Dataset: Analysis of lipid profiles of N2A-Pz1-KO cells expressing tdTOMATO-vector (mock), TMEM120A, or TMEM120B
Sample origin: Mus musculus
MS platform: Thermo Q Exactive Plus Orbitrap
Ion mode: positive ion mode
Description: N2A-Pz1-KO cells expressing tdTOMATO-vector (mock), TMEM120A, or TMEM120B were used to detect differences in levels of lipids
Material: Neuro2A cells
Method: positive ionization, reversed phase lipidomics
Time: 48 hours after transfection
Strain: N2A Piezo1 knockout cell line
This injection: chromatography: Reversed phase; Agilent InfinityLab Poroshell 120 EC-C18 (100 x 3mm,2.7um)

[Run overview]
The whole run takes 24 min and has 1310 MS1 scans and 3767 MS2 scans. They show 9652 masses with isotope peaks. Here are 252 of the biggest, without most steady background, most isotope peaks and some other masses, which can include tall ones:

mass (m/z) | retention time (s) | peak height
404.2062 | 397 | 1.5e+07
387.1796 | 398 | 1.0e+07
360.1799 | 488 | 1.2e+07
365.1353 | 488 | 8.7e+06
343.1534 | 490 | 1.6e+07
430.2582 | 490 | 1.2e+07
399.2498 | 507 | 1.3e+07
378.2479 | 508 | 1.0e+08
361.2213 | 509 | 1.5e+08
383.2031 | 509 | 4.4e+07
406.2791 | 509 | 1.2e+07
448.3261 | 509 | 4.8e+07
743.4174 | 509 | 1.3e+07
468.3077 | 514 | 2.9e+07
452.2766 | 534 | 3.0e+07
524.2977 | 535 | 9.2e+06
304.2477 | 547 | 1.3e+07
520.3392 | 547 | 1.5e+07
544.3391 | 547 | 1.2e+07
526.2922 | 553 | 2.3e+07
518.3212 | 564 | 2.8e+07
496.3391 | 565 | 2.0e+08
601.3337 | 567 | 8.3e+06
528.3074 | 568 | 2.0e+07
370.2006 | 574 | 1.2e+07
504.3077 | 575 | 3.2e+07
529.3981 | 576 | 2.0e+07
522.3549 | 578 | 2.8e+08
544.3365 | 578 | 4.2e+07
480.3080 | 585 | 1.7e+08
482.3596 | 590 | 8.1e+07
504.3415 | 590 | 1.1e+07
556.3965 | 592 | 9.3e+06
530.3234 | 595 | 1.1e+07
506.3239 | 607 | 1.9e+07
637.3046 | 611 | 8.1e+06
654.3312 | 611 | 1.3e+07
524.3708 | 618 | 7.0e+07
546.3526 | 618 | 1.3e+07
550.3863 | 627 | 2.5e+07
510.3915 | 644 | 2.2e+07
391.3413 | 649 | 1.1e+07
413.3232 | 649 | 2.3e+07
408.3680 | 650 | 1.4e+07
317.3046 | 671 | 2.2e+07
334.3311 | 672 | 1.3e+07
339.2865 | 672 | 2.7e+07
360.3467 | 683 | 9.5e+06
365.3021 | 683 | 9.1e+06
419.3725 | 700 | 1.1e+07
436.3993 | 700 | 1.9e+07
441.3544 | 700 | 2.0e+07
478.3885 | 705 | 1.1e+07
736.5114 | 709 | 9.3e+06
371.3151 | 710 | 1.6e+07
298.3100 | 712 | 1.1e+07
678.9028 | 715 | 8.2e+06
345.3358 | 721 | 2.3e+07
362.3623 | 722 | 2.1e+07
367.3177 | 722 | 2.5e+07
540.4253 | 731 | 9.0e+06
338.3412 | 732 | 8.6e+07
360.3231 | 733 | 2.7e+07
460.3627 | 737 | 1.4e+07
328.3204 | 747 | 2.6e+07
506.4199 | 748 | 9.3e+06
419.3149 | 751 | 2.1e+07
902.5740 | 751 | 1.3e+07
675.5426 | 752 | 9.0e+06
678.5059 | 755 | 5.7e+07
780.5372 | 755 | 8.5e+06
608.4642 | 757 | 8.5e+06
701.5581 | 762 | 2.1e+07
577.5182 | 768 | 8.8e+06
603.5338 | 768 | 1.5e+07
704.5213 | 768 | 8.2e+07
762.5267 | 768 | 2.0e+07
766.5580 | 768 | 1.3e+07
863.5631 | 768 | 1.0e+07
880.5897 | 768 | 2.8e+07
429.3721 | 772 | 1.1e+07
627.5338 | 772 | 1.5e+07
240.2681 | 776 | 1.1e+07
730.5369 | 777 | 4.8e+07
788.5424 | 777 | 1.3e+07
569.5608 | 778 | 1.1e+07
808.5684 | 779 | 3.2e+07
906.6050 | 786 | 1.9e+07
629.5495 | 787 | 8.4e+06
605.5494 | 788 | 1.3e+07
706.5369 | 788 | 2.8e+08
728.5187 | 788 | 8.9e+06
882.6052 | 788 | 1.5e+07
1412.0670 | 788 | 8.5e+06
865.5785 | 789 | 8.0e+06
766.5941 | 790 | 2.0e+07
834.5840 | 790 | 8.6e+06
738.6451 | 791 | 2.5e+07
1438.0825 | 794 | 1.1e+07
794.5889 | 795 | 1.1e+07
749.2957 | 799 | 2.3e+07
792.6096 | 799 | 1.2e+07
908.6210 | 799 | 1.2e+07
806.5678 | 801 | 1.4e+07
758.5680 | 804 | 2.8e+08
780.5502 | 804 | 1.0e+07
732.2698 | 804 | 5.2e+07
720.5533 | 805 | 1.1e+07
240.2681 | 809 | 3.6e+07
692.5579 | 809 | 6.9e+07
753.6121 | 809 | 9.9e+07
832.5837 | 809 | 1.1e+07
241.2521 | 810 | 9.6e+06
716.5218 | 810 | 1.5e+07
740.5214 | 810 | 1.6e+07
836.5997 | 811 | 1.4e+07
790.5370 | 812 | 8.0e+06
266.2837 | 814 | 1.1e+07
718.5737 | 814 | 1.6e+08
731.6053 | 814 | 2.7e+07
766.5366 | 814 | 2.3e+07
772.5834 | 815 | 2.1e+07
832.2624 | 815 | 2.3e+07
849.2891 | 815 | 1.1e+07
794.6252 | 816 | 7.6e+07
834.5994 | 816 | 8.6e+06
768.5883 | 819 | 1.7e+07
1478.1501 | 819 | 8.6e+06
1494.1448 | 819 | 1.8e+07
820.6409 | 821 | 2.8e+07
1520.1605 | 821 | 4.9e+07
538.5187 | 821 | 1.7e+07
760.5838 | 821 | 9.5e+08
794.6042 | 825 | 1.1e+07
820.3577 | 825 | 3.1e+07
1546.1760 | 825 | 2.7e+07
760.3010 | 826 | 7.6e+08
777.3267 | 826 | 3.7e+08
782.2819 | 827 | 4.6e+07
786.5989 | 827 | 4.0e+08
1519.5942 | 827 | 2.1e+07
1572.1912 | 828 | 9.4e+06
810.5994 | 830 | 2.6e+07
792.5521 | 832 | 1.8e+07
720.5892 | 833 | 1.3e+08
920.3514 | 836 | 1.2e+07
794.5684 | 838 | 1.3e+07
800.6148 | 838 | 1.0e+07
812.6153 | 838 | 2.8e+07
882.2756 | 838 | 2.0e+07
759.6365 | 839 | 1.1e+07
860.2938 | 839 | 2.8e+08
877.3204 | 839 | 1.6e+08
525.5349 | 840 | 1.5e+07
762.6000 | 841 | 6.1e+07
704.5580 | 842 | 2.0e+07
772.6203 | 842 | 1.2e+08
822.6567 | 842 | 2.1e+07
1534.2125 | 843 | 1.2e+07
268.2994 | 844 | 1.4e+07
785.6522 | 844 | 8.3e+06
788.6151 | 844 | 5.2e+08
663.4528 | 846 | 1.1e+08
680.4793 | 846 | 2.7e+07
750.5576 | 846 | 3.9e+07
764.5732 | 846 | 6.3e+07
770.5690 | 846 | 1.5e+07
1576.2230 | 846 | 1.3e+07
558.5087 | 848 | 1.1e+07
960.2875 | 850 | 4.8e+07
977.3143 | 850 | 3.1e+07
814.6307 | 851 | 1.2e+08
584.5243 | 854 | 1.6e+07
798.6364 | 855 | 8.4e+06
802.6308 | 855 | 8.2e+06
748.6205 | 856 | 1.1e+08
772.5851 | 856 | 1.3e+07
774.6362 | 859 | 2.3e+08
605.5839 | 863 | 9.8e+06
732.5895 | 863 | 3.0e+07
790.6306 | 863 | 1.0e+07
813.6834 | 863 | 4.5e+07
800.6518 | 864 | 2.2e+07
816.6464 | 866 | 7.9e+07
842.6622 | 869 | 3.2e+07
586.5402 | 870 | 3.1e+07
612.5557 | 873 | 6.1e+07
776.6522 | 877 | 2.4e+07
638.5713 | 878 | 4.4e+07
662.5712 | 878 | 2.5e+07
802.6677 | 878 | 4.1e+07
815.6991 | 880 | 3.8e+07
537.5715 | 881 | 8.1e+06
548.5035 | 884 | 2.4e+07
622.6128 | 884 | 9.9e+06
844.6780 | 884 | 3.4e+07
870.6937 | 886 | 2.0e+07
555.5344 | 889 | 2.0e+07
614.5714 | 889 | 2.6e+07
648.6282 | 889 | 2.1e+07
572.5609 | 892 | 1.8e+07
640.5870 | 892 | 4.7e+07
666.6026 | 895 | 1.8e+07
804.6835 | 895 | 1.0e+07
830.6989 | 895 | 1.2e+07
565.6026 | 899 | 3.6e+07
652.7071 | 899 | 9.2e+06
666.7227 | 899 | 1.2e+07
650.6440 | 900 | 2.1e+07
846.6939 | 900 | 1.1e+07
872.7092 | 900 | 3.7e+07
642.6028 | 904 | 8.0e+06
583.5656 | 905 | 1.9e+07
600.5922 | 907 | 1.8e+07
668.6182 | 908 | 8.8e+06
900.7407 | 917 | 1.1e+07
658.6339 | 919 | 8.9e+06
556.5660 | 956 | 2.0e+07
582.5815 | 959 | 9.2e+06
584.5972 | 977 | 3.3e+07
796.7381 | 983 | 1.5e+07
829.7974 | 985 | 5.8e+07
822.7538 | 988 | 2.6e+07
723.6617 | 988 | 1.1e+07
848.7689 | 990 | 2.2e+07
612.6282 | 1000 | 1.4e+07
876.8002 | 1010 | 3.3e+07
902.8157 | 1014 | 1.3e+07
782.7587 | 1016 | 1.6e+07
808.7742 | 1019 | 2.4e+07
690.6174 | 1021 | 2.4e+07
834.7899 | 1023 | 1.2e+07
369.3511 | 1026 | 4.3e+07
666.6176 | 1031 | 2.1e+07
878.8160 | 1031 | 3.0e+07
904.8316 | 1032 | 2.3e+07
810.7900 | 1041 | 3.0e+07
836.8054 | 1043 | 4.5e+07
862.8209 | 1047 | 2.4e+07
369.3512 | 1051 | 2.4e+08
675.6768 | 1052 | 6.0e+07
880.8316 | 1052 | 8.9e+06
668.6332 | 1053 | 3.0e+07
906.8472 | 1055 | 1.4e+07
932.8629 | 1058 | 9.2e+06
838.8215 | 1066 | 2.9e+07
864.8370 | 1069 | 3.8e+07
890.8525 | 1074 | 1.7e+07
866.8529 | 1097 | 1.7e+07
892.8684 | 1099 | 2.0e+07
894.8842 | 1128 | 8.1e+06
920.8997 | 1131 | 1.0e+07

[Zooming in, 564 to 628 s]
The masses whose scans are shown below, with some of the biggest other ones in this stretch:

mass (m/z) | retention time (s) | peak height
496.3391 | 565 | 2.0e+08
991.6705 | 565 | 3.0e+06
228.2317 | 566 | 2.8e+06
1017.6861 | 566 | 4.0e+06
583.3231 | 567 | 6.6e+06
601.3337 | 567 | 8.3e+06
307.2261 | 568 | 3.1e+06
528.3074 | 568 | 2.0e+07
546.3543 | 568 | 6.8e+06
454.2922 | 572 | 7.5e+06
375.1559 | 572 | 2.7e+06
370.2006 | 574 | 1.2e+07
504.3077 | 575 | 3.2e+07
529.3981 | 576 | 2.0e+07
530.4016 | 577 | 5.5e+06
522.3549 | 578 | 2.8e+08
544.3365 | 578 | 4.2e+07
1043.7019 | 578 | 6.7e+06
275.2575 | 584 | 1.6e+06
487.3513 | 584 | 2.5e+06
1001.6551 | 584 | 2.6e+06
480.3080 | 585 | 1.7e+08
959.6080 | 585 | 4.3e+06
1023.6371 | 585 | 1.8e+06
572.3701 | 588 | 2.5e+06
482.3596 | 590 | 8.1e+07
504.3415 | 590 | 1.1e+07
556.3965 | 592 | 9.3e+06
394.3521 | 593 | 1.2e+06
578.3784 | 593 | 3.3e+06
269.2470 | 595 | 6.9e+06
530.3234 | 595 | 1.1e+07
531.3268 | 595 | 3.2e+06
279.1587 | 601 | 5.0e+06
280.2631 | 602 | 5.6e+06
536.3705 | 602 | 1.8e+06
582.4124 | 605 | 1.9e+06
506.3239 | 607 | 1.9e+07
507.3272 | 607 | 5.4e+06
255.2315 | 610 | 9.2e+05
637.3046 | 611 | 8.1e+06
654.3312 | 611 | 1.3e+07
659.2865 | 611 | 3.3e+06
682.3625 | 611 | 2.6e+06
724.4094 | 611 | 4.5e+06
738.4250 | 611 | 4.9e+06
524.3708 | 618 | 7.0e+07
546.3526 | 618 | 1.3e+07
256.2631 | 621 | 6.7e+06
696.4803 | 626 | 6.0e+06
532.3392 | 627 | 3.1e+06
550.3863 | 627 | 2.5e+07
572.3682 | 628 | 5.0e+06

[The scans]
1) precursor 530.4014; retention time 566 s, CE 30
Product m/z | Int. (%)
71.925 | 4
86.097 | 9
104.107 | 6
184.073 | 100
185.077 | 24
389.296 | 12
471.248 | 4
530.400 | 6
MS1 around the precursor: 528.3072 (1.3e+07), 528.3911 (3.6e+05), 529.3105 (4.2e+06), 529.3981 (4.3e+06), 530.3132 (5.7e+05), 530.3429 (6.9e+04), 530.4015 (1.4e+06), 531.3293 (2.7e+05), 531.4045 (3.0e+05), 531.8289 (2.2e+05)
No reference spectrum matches. No formula scored well. By mass alone: 104.107 C5H14NO+, 86.097 C5H12N+.

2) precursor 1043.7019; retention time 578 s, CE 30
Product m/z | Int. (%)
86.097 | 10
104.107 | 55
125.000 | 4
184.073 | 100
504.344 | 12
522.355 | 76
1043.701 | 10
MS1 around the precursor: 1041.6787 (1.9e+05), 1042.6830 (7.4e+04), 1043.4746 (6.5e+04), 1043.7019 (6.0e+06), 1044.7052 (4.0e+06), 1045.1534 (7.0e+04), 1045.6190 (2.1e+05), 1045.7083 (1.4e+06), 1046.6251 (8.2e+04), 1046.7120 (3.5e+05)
Ion formula C52H105N2O14P2+; adduct and structure open. Confidence 0.99.
Peaks: m/z 86.097 C5H12N+; m/z 104.107 C5H14NO+; m/z 184.073 C5H15NO4P+; m/z 1043.701 precursor

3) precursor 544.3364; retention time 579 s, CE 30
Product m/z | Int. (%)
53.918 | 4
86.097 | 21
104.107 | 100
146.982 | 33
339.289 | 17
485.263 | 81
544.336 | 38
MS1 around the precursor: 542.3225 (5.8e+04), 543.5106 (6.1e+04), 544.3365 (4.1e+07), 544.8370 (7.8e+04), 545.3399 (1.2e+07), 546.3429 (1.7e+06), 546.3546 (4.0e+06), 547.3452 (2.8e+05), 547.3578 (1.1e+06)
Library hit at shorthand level: LPC 18:1 | C26H52NO7P | [M+Na]+. Compound class: lysophosphatidylcholine.
Peaks: m/z 86.097 C5H12N+; m/z 104.107 C5H14NO+; m/z 146.982 C2H5NaO4P+; m/z 339.289 C19H40NaO3+; m/z 544.336 precursor

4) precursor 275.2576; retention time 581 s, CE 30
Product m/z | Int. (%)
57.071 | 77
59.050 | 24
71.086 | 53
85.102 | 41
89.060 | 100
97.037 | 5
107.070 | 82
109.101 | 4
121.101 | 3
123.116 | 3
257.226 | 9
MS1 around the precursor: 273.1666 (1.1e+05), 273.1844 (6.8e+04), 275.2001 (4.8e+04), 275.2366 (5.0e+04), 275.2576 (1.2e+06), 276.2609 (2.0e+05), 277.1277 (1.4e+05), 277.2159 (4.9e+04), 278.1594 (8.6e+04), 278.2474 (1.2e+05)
[M+H]+ of C16H34O3; probably 2-(2-dodecoxyethoxy)ethanol, CCCCCCCCCCCCOCCOCCO or a near isomer. Confidence 0.76. Likely class: Organooxygen compounds.
Peaks: m/z 57.071 C4H9+; m/z 59.050 C3H7O+; m/z 71.086 C5H11+; m/z 85.102 C6H13+; m/z 107.070 C4H11O3+

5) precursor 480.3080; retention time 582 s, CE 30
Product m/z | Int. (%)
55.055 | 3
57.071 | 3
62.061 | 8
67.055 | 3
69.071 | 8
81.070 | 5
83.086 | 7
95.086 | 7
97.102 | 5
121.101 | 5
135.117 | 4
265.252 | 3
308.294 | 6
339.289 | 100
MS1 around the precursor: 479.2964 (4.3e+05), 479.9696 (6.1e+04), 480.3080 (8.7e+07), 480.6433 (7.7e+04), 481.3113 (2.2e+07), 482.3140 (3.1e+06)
[M+H]+ of LPE 18:1, C23H46NO7P (rule-based lipid annotation).
Peaks: m/z 62.061 C2H8NO+; m/z 69.071 C5H9+; m/z 81.070 C6H9+; m/z 83.086 C6H11+; m/z 95.086 C7H11+; m/z 97.102 C7H13+; m/z 121.101 C9H13+

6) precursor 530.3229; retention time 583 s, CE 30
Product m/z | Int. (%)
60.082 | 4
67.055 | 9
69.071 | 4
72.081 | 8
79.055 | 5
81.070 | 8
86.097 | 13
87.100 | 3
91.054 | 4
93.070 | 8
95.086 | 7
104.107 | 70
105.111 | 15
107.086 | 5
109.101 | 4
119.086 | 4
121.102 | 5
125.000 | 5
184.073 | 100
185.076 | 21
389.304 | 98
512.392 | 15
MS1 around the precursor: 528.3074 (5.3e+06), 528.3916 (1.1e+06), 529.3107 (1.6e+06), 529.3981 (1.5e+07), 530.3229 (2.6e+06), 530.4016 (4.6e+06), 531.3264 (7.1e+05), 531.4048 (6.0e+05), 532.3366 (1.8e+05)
Ion formula C27H49NO7P+; adduct and structure open. Confidence 0.92. Likely class: Glycerophospholipids.
Peaks: m/z 60.082 C3H10N+; m/z 67.055 C5H7+; m/z 72.081 C4H10N+; m/z 79.055 C6H7+; m/z 81.070 C6H9+; m/z 86.097 C5H12N+; m/z 91.054 C7H7+; m/z 93.070 C7H9+; m/z 95.086 C7H11+; m/z 104.107 C5H14NO+; m/z 107.086 C8H11+; m/z 119.086 C9H11+; m/z 121.102 C9H13+; m/z 125.000 C2H6O4P+; m/z 184.073 C5H15NO4P+

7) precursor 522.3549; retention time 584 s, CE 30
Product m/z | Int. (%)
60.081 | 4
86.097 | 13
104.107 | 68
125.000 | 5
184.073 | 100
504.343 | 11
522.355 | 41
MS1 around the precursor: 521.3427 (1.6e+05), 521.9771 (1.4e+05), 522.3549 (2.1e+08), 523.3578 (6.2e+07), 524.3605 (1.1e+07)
Comes out with scan 3, and the two masses fit one molecule, C26H52NO7P, as [M+Na]+ there and [M+H]+ here. Fragments are those of a lysophosphatidylcholine. Mass fits LPC 18:1, C26H52NO7P, as [M+H]+.
Peaks: m/z 86.097 C5H12N+; m/z 104.107 C5H14NO+; m/z 125.000 C2H6O4P+; m/z 184.073 C5H15NO4P+; m/z 522.355 precursor

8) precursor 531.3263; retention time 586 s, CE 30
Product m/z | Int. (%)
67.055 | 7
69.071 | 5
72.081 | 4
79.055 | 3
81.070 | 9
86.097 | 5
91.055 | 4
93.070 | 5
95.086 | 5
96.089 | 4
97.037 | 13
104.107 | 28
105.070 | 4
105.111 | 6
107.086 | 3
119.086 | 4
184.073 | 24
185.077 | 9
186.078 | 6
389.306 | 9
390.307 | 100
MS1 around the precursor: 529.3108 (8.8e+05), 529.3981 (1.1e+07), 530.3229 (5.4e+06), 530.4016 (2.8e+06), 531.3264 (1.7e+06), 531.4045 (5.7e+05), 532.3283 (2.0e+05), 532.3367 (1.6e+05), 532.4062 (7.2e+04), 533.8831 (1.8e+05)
Ion formula C27H49NO7P+; adduct and structure open. The selected precursor is its M+1 isotope peak.

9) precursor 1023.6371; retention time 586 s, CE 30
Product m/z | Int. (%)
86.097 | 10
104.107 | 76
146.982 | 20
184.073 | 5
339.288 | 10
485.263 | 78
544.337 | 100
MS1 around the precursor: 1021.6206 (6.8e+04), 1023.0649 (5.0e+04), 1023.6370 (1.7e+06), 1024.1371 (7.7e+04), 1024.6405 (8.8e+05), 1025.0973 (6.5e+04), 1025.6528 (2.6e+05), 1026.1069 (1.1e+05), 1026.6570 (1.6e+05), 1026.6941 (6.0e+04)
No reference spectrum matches. No formula scored well. By mass alone: 104.107 C5H14NO+, 86.097 C5H12N+. Possible markers: 104.107 (choline).

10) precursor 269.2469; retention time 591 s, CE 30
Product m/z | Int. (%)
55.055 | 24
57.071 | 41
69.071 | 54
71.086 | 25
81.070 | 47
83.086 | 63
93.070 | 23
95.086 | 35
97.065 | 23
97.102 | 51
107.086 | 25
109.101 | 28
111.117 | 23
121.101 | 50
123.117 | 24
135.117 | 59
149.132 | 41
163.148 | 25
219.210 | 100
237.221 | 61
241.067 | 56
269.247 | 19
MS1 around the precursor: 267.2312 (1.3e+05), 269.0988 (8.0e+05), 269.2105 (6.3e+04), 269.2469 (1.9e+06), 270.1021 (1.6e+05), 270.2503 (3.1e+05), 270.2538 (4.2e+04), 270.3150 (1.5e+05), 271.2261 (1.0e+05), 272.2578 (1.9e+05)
Ion formula C17H33O2+; adduct and structure open. Confidence 1.00.
Peaks: m/z 55.055 C4H7+; m/z 57.071 C4H9+; m/z 69.071 C5H9+; m/z 71.086 C5H11+; m/z 81.070 C6H9+; m/z 83.086 C6H11+; m/z 93.070 C7H9+; m/z 95.086 C7H11+; m/z 97.065 C6H9O+; m/z 97.102 C7H13+; m/z 107.086 C8H11+; m/z 109.101 C8H13+; m/z 111.117 C8H15+; m/z 121.101 C9H13+; m/z 123.117 C9H15+; m/z 135.117 C10H15+; m/z 269.247 precursor
Ranked candidates for C17H34O3 [M+H-H2O]+: methyl 7-hydroxyhexadecanoate, CCCCCCCCCC(O)CCCCCC(=O)OC: 7%; methyl 10-hydroxyhexadecanoate, CCCCCCC(O)CCCCCCCCC(=O)OC: 7%; methyl 8-hydroxyhexadecanoate, CCCCCCCCC(O)CCCCCCC(=O)OC: 6%; methyl 6-hydroxyhexadecanoate, CCCCCCCCCCC(O)CCCCC(=O)OC: 5%; methyl 9-hydroxyhexadecanoate, CCCCCCCC(O)CCCCCCCC(=O)OC: 3%; something else: 72%

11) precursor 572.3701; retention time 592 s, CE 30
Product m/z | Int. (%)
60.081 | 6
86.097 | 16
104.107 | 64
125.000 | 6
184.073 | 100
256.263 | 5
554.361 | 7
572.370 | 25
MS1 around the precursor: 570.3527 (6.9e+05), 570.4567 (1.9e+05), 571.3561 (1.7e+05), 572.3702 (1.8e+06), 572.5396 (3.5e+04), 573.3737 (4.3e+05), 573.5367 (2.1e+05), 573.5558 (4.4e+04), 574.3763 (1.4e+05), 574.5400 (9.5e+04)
[M+H]+ of LPC 22:4, C30H54NO7P (rule-based lipid annotation).
Peaks: m/z 60.081 C3H10N+; m/z 86.097 C5H12N+; m/z 104.107 C5H14NO+; m/z 125.000 C2H6O4P+; m/z 184.073 C5H15NO4P+; m/z 554.361 C30H53NO6P+ (H2O lost); m/z 572.370 precursor

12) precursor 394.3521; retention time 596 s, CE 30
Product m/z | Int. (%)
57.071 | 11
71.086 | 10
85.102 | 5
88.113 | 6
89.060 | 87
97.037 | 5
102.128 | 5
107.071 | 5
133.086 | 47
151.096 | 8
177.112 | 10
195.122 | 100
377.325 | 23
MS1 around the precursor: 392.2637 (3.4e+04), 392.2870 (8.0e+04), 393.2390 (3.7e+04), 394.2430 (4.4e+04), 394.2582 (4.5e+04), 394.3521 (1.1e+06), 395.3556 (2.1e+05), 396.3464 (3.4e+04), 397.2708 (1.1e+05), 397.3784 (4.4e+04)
C21H48NO5+; most likely C21H44O5 as [M+NH4]+. No structure assigned. Confidence 0.97. Likely class: Organooxygen compounds.
Peaks: m/z 57.071 C4H9+; m/z 71.086 C5H11+; m/z 85.102 C6H13+; m/z 107.071 C4H11O3+; m/z 195.122 C8H19O5+

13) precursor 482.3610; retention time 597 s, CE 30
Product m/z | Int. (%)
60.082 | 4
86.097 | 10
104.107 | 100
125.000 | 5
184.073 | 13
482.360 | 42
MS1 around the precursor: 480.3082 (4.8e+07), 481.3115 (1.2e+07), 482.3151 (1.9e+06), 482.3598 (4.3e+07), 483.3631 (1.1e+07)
[M+H]+ of LPC O-16:0, C24H52NO6P; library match, given at the level the spectrum supports.
Peaks: m/z 60.082 C3H10N+; m/z 86.097 C5H12N+; m/z 104.107 C5H14NO+; m/z 125.000 C2H6O4P+; m/z 184.073 C5H15NO4P+; m/z 482.360 precursor

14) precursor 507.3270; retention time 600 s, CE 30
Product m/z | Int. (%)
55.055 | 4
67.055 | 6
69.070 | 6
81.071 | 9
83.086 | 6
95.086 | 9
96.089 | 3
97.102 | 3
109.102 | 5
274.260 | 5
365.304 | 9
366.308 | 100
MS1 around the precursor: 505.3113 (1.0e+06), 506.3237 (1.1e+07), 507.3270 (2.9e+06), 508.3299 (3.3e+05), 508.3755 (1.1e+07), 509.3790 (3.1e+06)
Ion formula C25H49NO7P+; adduct and structure open. The selected precursor is its M+1 isotope peak.

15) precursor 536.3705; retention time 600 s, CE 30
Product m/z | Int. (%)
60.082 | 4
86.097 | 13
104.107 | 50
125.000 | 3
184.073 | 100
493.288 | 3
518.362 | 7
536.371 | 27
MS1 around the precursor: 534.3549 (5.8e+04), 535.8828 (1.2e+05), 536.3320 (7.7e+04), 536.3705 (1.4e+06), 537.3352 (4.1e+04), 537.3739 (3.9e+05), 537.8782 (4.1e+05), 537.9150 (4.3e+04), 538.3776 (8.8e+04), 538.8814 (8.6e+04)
Fragments are those of a lysophosphatidylcholine. Mass fits LPC 19:1, C27H54NO7P, as [M+H]+. Double-bond position and branching are not determined.
Peaks: m/z 60.082 C3H10N+; m/z 86.097 C5H12N+; m/z 104.107 C5H14NO+; m/z 184.073 C5H15NO4P+; m/z 518.362 C27H53NO6P+ (H2O lost); m/z 536.371 precursor

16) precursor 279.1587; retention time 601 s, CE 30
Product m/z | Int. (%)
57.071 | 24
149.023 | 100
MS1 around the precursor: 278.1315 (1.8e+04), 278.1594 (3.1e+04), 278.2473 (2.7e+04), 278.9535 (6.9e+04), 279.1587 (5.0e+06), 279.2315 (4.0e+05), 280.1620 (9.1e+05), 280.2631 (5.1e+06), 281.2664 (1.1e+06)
C16H23O4+; most likely C16H22O4 as [M+H]+. No structure assigned. Confidence 1.00. Likely class: Benzene and substituted derivatives.
Peaks: m/z 57.071 C4H9+; m/z 149.023 C8H5O3+

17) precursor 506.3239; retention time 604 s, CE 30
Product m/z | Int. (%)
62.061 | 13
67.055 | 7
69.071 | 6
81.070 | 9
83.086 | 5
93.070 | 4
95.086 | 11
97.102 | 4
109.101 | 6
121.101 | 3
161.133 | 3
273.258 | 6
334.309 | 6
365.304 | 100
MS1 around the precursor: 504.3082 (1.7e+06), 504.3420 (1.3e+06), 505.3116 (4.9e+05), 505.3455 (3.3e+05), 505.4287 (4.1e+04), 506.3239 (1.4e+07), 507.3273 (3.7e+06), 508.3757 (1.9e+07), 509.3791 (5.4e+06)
Lipid: LPE 20:2 (C25H48NO7P, [M+H]+).
Peaks: m/z 62.061 C2H8NO+; m/z 67.055 C5H7+; m/z 69.071 C5H9+; m/z 81.070 C6H9+; m/z 83.086 C6H11+; m/z 93.070 C7H9+; m/z 95.086 C7H11+; m/z 97.102 C7H13+; m/z 109.101 C8H13+; m/z 273.258 C20H33+

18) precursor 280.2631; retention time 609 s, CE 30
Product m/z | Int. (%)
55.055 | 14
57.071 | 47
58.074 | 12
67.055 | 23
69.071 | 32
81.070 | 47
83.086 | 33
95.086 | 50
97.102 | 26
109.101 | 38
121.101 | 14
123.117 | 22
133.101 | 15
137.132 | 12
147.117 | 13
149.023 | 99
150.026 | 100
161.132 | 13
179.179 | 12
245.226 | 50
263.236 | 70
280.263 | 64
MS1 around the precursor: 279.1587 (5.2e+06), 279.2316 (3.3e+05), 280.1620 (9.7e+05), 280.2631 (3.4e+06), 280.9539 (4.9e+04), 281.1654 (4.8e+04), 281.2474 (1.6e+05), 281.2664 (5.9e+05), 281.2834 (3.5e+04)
Ion formula C18H34NO+; adduct and structure open. Confidence 0.97.
Peaks: m/z 55.055 C4H7+; m/z 57.071 C4H9+; m/z 67.055 C5H7+; m/z 69.071 C5H9+; m/z 81.070 C6H9+; m/z 83.086 C6H11+; m/z 95.086 C7H11+; m/z 97.102 C7H13+; m/z 109.101 C8H13+; m/z 121.101 C9H13+; m/z 123.117 C9H15+; m/z 133.101 C10H13+; m/z 137.132 C10H17+; m/z 147.117 C11H15+; m/z 179.179 C13H23+; m/z 280.263 precursor

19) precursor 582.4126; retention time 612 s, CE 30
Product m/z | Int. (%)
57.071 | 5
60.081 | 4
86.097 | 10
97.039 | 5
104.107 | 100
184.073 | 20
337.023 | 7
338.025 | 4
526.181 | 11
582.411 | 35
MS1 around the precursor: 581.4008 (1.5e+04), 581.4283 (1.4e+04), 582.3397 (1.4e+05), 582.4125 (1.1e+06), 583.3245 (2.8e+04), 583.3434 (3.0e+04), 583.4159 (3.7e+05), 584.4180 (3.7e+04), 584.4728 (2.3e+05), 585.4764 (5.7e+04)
C29H61NO8P+; most likely C29H60NO8P as [M+H]+. No structure assigned. Confidence 0.84. Likely class: Glycerophospholipids.
Peaks: m/z 57.071 C4H9+; m/z 86.097 C5H12N+; m/z 104.107 C5H14NO+; m/z 184.073 C5H15NO4P+; m/z 582.411 precursor
Ranked candidates for C29H60NO8P [M+H]+: CCCCCCCCCCCCCCCCOCC(COP(=O)([O-])OCC[N+](C)(C)C)OCCCCC(=O)O: 17%; CCCCCCCCCCCCCCCCC(O)C(COP(=O)([O-])OCC[N+](C)(C)C)OCCCCC(=O)O: 9%; CCCCCCCCCCCCCCCCCCOC1C(COP(=O)([O-])OCC[N+](C)(C)C)OC(OC)C1O: 6%; CCCCCCCCCCCCCCCCCCOC1C(OC)OC(COP(=O)([O-])OCC[N+](C)(C)C)C1O: 5%; something else: 63%

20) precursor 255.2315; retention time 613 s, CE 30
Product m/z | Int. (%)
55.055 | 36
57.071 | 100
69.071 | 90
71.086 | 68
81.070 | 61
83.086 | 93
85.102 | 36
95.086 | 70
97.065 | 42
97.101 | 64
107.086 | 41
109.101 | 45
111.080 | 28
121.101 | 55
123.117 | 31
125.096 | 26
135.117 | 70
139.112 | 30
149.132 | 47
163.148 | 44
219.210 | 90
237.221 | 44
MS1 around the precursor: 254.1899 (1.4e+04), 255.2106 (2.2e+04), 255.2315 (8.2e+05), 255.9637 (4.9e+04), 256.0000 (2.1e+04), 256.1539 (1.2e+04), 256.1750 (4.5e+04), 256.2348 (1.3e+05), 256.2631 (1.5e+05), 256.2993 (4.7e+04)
Ion formula C16H31O2+; adduct and structure open. Confidence 1.00. Likely class: Fatty Acyls.
Peaks: m/z 55.055 C4H7+; m/z 57.071 C4H9+; m/z 69.071 C5H9+; m/z 71.086 C5H11+; m/z 81.070 C6H9+; m/z 83.086 C6H11+; m/z 85.102 C6H13+; m/z 95.086 C7H11+; m/z 97.065 C6H9O+; m/z 97.101 C7H13+; m/z 107.086 C8H11+; m/z 109.101 C8H13+; m/z 111.080 C7H11O+; m/z 121.101 C9H13+; m/z 123.117 C9H15+; m/z 125.096 C8H13O+; m/z 135.117 C10H15+; m/z 139.112 C9H15O+

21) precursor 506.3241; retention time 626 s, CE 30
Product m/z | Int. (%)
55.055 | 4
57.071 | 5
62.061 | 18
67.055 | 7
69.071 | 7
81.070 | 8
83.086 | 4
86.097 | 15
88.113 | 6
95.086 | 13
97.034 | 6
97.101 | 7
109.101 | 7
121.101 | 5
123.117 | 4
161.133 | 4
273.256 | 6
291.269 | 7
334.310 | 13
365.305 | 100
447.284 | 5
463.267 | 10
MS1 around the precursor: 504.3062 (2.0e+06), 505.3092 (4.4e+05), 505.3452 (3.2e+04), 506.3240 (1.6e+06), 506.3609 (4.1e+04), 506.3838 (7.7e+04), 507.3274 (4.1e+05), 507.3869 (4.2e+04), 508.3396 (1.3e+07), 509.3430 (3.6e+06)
[M+H]+ of LPE 20:2, C25H48NO7P (rule-based lipid annotation).
Peaks: m/z 55.055 C4H7+; m/z 57.071 C4H9+; m/z 62.061 C2H8NO+; m/z 67.055 C5H7+; m/z 69.071 C5H9+; m/z 81.070 C6H9+; m/z 83.086 C6H11+; m/z 88.113 C5H14N+; m/z 95.086 C7H11+; m/z 97.101 C7H13+; m/z 109.101 C8H13+; m/z 121.101 C9H13+; m/z 161.133 C12H17+; m/z 291.269 C20H35O+

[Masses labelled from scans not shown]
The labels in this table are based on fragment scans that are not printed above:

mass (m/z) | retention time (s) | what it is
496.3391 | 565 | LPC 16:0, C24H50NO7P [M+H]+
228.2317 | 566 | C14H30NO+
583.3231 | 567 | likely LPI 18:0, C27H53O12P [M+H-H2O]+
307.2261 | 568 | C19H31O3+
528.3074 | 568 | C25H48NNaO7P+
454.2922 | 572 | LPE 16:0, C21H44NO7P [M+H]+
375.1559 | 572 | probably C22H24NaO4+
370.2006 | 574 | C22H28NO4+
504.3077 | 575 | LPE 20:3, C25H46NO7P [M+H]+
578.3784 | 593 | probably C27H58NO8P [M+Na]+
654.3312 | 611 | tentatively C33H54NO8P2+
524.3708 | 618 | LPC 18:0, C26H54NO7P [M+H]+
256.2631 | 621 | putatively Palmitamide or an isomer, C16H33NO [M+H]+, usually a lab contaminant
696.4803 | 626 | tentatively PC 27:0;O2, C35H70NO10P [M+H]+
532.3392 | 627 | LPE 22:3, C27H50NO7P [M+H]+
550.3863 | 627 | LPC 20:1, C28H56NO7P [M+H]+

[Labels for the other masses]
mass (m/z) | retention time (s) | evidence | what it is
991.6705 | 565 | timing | probably [2M+H]+ of the molecule that gives 496.3391 (LPC 16:0)
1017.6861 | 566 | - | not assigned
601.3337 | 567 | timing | probably [M+H]+ of the molecule that gives 583.3231 (likely LPI 18:0)
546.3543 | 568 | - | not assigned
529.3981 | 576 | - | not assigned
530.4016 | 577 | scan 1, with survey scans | probably an isotope peak of 529.3981
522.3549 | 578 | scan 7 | LPC 18:1, C26H52NO7P [M+H]+
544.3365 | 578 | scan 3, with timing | probably [M+Na]+ of the molecule that gives 522.3549 (LPC 18:1)
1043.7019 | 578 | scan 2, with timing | probably [2M+H]+ of the molecule that gives 522.3549 (LPC 18:1)
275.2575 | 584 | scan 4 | likely 2-(2-dodecoxyethoxy)ethanol or an isomer, C16H34O3 [M+H]+, usually a lab contaminant
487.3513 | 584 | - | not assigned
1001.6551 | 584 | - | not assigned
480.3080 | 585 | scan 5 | LPE 18:1, C23H46NO7P [M+H]+
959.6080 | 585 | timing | probably [2M+H]+ of the molecule that gives 480.3080 (LPE 18:1)
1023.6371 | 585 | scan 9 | not assigned
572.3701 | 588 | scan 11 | LPC 22:4, C30H54NO7P [M+H]+
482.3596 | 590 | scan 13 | putatively LPC O-16:0, C24H52NO6P [M+H]+
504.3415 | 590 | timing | probably [M+Na]+ of the molecule that gives 482.3596 (putatively LPC O-16:0)
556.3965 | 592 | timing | probably [M+H]+ of the molecule that gives 578.3784 (C27H58NO8P)
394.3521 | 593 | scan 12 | probably C21H44O5 [M+NH4]+
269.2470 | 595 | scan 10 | C17H33O2+
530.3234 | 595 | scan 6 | C27H49NO7P+
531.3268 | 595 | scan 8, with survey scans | probably an isotope peak of 530.3234
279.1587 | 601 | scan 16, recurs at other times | probably C16H22O4 [M+H]+ (perhaps background, or a peak's tail)
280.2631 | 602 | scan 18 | C18H34NO+
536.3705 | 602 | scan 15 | LPC 19:1, C27H54NO7P [M+H]+
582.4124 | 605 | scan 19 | probably C29H60NO8P [M+H]+
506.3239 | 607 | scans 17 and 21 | LPE 20:2, C25H48NO7P [M+H]+
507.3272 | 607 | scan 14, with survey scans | probably an isotope peak of 506.3239
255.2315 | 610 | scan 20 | C16H31O2+
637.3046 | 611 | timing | probably [M+H]+ of the molecule that gives 654.3312 (tentatively C33H50O8P2)
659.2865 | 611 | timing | probably [M+Na]+ of the molecule that gives 654.3312 (tentatively C33H50O8P2)
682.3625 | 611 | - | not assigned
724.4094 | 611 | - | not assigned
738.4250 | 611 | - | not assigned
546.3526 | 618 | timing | probably [M+Na]+ of the molecule that gives 524.3708 (LPC 18:0)
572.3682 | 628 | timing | probably [M+Na]+ of the molecule that gives 550.3863 (LPC 20:1)

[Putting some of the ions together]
- At 565 s, 2 masses probably come from one molecule, LPC 16:0 (C24H50NO7P): 496.3391 [M+H]+ and 991.6705 [2M+H]+.
- At 567 s, 2 masses probably come from one molecule, likely LPI 18:0 (C27H53O12P): 583.3231 [M+H-H2O]+ and 601.3337 [M+H]+.
- At 578 s, 3 masses probably come from one molecule, LPC 18:1 (C26H52NO7P): 522.3549 [M+H]+, 544.3365 [M+Na]+ and 1043.7019 [2M+H]+.
- At 585 s, 2 masses probably come from one molecule, LPE 18:1 (C23H46NO7P): 480.3080 [M+H]+ and 959.6080 [2M+H]+.
- At 590 s, 2 masses probably come from one molecule, putatively LPC O-16:0 (C24H52NO6P): 482.3596 [M+H]+ and 504.3415 [M+Na]+.
- At 593 s, 2 masses probably come from one molecule, C27H58NO8P: 578.3784 [M+Na]+ and 556.3965 [M+H]+.
- At 611 s, 3 masses probably come from one molecule, C33H50O8P2: 654.3312 [M+NH4]+, 637.3046 [M+H]+ and 659.2865 [M+Na]+.
- At 618 s, 2 masses probably come from one molecule, LPC 18:0 (C26H54NO7P): 524.3708 [M+H]+ and 546.3526 [M+Na]+.
- At 627 s, 2 masses probably come from one molecule, LPC 20:1 (C28H56NO7P): 550.3863 [M+H]+ and 572.3682 [M+Na]+.